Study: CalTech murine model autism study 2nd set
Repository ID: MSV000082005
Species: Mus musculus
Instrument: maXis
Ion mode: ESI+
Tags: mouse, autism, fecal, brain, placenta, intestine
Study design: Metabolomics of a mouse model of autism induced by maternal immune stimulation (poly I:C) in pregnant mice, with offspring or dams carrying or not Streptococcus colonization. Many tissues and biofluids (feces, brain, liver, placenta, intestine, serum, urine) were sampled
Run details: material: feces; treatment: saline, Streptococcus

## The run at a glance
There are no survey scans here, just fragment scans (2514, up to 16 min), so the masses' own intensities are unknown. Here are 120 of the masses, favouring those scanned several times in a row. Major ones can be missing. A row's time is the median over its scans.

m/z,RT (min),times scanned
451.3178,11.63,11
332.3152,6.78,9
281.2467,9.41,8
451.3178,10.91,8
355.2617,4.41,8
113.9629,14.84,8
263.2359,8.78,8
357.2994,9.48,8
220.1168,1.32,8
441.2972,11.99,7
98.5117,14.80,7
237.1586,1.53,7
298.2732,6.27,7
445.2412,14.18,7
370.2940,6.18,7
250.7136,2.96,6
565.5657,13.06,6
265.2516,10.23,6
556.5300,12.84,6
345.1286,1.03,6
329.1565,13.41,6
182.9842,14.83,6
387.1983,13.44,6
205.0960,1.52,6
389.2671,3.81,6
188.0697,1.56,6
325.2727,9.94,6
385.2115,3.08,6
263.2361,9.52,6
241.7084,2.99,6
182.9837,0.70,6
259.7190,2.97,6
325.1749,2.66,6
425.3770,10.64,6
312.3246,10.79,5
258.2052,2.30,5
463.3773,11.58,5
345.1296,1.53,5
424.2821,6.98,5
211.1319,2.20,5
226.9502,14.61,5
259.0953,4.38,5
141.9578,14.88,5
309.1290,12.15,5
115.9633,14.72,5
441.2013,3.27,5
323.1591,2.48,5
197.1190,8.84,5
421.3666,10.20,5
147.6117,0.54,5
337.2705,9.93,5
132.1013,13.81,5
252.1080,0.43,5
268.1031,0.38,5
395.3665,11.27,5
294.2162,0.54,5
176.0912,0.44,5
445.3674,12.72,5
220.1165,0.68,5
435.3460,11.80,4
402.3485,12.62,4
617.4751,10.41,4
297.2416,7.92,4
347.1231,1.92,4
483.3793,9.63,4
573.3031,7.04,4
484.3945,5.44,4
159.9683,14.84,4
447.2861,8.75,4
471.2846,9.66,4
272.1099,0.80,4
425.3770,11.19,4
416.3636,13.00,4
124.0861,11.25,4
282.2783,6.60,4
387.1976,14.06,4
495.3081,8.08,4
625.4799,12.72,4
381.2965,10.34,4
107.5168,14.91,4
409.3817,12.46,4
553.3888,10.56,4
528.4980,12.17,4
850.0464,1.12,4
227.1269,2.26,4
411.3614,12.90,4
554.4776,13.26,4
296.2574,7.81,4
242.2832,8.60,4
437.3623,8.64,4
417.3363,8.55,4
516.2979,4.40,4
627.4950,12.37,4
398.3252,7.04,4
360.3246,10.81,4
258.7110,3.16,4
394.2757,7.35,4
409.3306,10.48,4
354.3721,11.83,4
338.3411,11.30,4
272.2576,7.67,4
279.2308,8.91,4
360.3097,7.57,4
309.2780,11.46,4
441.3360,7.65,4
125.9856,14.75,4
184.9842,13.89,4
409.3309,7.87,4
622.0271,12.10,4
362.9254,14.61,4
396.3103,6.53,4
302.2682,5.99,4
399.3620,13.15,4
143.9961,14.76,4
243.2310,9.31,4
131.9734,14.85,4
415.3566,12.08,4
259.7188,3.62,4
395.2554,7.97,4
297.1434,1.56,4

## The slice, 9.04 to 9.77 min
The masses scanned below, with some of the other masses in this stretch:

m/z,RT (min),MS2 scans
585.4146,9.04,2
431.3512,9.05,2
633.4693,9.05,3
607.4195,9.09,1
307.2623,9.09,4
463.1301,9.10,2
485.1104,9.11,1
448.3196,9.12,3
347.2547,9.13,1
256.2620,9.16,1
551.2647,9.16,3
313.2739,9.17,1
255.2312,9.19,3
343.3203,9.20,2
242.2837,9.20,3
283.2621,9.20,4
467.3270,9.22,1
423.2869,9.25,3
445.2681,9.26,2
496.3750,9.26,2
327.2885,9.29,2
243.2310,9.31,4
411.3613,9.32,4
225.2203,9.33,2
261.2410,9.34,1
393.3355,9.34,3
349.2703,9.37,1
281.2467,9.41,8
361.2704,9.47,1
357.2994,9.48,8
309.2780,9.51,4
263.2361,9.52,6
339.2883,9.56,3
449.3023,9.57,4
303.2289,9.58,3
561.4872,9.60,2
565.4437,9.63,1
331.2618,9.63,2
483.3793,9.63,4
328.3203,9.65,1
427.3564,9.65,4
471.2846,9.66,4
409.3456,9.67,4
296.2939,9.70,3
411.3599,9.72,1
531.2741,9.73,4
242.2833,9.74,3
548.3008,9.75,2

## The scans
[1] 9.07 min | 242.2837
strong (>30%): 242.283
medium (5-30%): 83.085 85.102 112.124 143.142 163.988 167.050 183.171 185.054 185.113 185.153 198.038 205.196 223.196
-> Ion formula C16H36N+; adduct and structure open.

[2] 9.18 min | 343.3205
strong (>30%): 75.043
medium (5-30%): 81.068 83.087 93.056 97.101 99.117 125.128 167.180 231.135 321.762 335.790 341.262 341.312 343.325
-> A weak lead: MG O-18:1, C21H42O3, [M+H]+.

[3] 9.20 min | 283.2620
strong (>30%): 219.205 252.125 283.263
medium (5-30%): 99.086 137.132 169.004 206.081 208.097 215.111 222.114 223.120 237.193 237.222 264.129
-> Best ion formula, uncertain: C18H35O2+. Some main peaks are unassigned, so the spectrum may be mixed.

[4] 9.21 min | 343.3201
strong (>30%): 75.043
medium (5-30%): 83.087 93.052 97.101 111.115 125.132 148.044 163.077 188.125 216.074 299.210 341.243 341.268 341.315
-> A weak lead: MG O-18:1, C21H42O3, [M+H]+.
Peak assignments:
  125.132: C9H17+
  97.101: C7H13+
  75.043: C3H7O2+

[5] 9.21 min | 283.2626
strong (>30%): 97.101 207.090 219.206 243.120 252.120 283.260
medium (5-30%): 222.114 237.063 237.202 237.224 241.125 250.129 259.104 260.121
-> Best ion formula, uncertain: C18H35O2+. Some main peaks are unassigned, so the spectrum may be mixed.

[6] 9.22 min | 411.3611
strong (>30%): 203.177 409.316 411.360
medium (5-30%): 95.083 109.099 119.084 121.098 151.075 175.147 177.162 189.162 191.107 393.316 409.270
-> Best ion formula, uncertain: C29H47O+. Some main peaks are unassigned, so the spectrum may be mixed.

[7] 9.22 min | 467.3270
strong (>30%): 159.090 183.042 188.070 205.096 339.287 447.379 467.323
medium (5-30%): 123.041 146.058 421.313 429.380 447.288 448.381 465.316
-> A weak lead: FA 18:2 amide of tryptophan, C29H42N2O3, [M+H]+.
Peak assignments:
  467.323: C29H43N2O3+ precursor
  339.287: C21H39O3+ loss of C8H4N2
  205.096: C11H13N2O2+
  188.070: C11H10NO2+
  159.090: C10H11N2+
  146.058: C9H8NO+

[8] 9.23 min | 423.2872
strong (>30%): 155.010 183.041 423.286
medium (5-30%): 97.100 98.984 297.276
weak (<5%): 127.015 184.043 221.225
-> Tentative formulas, best first: C21H44O6P+, score 0.28.

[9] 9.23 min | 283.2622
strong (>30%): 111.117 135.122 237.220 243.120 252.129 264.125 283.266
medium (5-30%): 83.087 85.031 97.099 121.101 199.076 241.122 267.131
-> Neutral losses: C2H6O to 237.220.

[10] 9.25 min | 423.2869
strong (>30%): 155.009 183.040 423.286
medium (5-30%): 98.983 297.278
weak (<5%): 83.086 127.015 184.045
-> Tentative formulas, best first: C21H44O6P+, score 0.50.

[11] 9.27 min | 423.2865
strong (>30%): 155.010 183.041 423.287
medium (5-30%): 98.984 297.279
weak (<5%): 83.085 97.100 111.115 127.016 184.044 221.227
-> Tentative formulas, best first: C21H44O6P+, score 0.45.

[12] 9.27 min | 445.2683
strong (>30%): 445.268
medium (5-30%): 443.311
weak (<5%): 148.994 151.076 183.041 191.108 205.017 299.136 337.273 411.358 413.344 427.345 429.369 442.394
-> Not annotated.

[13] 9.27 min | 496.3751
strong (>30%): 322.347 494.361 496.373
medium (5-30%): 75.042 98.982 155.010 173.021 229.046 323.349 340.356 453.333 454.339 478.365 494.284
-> Ion formula C25H55NO6P+; adduct and structure open. A better scan would help confirm this.

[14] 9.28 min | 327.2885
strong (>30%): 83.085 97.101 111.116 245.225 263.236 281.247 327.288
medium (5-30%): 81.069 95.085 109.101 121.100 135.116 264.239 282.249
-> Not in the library, but it fragments like FA 18:2 ethyl ester offset by +18.0106 = +H2O. 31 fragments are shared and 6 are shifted. That gives C20H39O3+. Probably water added: a hydrated form, or a less dehydrated ion of the same compound; the site is not known. The link is tentative.
Peak assignments:
  327.288: C20H39O3+ precursor
  281.247: C18H33O2+ loss of C2H6O
  263.236: C18H31O+
  245.225: C18H29+
  135.116: C10H15+
  121.100: C9H13+
  111.116: C8H15+
  109.101: C8H13+
  97.101: C7H13+
  95.085: C7H11+
  83.085: C6H11+
  81.069: C6H9+

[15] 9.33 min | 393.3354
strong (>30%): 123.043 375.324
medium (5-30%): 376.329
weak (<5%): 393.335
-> Ion C25H45O3+, likely [M+H]+ of C25H44O3; structure open.
Peak assignments:
  393.335: C25H45O3+ precursor
  375.324: C25H43O2+ loss of H2O
  123.043: C7H7O2+

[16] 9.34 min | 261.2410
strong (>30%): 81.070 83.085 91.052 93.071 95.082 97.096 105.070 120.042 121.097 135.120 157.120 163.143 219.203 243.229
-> Neutral losses: H2O to 243.229.

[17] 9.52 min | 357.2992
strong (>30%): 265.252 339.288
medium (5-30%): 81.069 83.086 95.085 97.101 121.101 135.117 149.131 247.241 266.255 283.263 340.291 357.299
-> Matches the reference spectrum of MG 18:1: C21H40O4, ion [M+H]+. Class: monoacylglycerol.
Peak assignments:
  339.288: C21H39O3+ loss of H2O
  283.263: C18H35O2+ loss of C3H6O2
  265.252: C18H33O+ loss of C3H8O3
  247.241: C18H31+
  135.117: C10H15+
  121.101: C9H13+
  97.101: C7H13+
  95.085: C7H11+
  83.086: C6H11+
  81.069: C6H9+

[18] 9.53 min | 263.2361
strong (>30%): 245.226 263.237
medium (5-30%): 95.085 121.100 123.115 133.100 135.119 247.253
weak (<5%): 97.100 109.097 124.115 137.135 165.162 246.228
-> Ion formula C18H31O+; adduct and structure open. Possibly formed in the source.
Peak assignments:
  263.237: C18H31O+ precursor
  245.226: C18H29+ loss of H2O
  133.100: C10H13+ loss of C8H18O
  123.115: C9H15+ loss of C9H16O
  121.100: C9H13+ loss of C9H18O
  97.100: C7H13+ loss of C11H18O
  95.085: C7H11+ loss of C11H20O

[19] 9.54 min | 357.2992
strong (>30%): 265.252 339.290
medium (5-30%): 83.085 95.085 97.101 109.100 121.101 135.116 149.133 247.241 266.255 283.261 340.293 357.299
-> MG 18:1, C21H40O4, [M+H]+ (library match). Class: monoacylglycerol.
Peak assignments:
  357.299: C21H41O4+ precursor
  283.261: C18H35O2+ loss of C3H6O2
  265.252: C18H33O+ loss of C3H8O3
  247.241: C18H31+
  149.133: C11H17+
  135.116: C10H15+
  121.101: C9H13+
  109.100: C8H13+
  97.101: C7H13+
  95.085: C7H11+
  83.085: C6H11+

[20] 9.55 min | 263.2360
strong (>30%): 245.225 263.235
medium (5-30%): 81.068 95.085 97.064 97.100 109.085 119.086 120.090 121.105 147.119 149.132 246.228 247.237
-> Ion formula C18H31O+; adduct and structure open.
Peak assignments:
  263.235: C18H31O+ precursor
  245.225: C18H29+ loss of H2O
  149.132: C11H17+ loss of C7H14O
  119.086: C9H11+ loss of C9H20O
  97.100: C7H13+ loss of C11H18O
  97.064: C6H9O+ loss of C12H22
  95.085: C7H11+ loss of C11H20O

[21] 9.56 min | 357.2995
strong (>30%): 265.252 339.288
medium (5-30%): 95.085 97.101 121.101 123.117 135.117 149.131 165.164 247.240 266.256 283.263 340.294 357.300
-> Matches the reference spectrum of MG 18:1: C21H40O4, ion [M+H]+. (monoacylglycerol).
Peak assignments:
  357.300: C21H41O4+ precursor
  339.288: C21H39O3+ loss of H2O
  283.263: C18H35O2+ loss of C3H6O2
  265.252: C18H33O+ loss of C3H8O3
  247.240: C18H31+
  149.131: C11H17+
  135.117: C10H15+
  121.101: C9H13+
  97.101: C7H13+
  95.085: C7H11+

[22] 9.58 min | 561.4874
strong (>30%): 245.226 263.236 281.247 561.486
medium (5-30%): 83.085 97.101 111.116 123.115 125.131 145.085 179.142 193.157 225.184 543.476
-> Ion formula C36H65O4+; adduct and structure open. Likely class: Fatty Acyls.
Peak assignments:
  561.486: C36H65O4+ precursor
  543.476: C36H63O3+ loss of H2O
  281.247: C18H33O2+
  263.236: C18H31O+
  245.226: C18H29+
  225.184: C14H25O2+
  193.157: C13H21O+
  179.142: C12H19O+
  145.085: C7H13O3+
  111.116: C8H15+
  97.101: C7H13+
  83.085: C6H11+

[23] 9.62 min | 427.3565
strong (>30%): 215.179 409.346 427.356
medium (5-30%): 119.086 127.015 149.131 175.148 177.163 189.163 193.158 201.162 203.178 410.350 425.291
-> Ion formula C29H47O2+; adduct and structure open.
Peak assignments:
  427.356: C29H47O2+ precursor
  409.346: C29H45O+ loss of H2O
  215.179: C16H23+
  203.178: C15H23+
  201.162: C15H21+
  193.158: C13H21O+
  189.163: C14H21+
  177.163: C13H21+
  175.148: C13H19+
  149.131: C11H17+
  119.086: C9H11+

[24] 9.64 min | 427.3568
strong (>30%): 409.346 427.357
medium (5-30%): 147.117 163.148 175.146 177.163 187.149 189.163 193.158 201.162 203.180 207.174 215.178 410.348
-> Ion formula C29H47O2+; adduct and structure open.
Peak assignments:
  427.357: C29H47O2+ precursor
  409.346: C29H45O+ loss of H2O
  215.178: C16H23+
  207.174: C14H23O+
  201.162: C15H21+
  193.158: C13H21O+
  189.163: C14H21+
  177.163: C13H21+
  163.148: C12H19+

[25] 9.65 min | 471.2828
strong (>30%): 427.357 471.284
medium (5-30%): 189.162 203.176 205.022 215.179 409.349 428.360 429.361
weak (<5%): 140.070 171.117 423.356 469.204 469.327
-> Best ion formula, uncertain: C27H39N2O5+. A better scan would help confirm this.

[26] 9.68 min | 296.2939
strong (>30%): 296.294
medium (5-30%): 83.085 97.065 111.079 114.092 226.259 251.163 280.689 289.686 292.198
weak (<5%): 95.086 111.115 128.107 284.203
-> Best ion formula, uncertain: C19H38NO+.

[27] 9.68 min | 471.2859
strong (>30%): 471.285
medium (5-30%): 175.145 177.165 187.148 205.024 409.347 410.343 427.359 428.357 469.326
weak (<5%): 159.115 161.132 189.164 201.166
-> Best ion formula, uncertain: C27H39N2O5+. A better scan would help confirm this.

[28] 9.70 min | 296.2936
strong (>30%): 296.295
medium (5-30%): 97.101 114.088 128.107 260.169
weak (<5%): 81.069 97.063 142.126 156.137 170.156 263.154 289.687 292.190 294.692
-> Best ion formula, uncertain: C19H38NO+. A better scan would help confirm this.

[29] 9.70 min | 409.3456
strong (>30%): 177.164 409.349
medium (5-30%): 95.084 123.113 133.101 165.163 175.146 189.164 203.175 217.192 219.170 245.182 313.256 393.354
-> Low-mass fragments fit 165.163 C12H21+, 133.101 C10H13+.

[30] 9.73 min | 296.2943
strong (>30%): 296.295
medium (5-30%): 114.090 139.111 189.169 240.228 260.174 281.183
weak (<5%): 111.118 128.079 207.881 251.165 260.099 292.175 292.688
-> Best ion formula, uncertain: C19H38NO+. A better scan would help confirm this.

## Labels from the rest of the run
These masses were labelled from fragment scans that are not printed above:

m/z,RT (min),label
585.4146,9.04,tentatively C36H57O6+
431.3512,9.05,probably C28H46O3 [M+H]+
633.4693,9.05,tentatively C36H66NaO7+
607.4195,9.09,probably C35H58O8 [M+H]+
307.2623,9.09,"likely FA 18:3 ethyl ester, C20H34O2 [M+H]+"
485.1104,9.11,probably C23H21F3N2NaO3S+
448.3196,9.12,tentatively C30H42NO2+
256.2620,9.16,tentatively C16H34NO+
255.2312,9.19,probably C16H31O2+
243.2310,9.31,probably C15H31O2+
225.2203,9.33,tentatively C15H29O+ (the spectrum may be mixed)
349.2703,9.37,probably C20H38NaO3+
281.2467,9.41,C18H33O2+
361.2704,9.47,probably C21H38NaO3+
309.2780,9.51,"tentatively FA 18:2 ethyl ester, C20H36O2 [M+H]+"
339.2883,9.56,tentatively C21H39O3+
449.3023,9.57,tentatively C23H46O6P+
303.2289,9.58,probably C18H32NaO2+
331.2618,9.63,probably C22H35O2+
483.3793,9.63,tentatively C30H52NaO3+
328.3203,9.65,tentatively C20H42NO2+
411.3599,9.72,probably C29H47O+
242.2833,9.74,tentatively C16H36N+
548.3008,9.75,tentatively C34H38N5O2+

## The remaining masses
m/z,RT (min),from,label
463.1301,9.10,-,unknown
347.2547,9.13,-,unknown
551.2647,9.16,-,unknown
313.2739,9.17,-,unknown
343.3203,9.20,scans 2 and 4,"tentatively MG O-18:1, C21H42O3 [M+H]+"
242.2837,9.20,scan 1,probably C16H36N+
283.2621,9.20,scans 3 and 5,tentatively C18H35O2+ (the spectrum may be mixed)
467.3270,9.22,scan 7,"tentatively FA 18:2 amide of tryptophan, C29H42N2O3 [M+H]+"
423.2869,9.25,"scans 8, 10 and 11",unknown
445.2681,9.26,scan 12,unknown
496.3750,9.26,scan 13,probably C25H55NO6P+
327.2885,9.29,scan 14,C20H39O3+
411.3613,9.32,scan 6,tentatively C29H47O+ (the spectrum may be mixed)
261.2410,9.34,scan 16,unknown
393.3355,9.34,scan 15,probably C25H44O3 [M+H]+
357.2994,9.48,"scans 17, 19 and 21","putatively MG 18:1, C21H40O4 [M+H]+"
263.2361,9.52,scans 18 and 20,C18H31O+
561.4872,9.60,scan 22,C36H65O4+
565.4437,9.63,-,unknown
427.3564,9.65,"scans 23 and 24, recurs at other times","C29H47O2+ (perhaps background, or a peak's tail)"
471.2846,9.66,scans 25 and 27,tentatively C27H39N2O5+
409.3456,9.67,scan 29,unknown
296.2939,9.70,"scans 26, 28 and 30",tentatively C19H38NO+
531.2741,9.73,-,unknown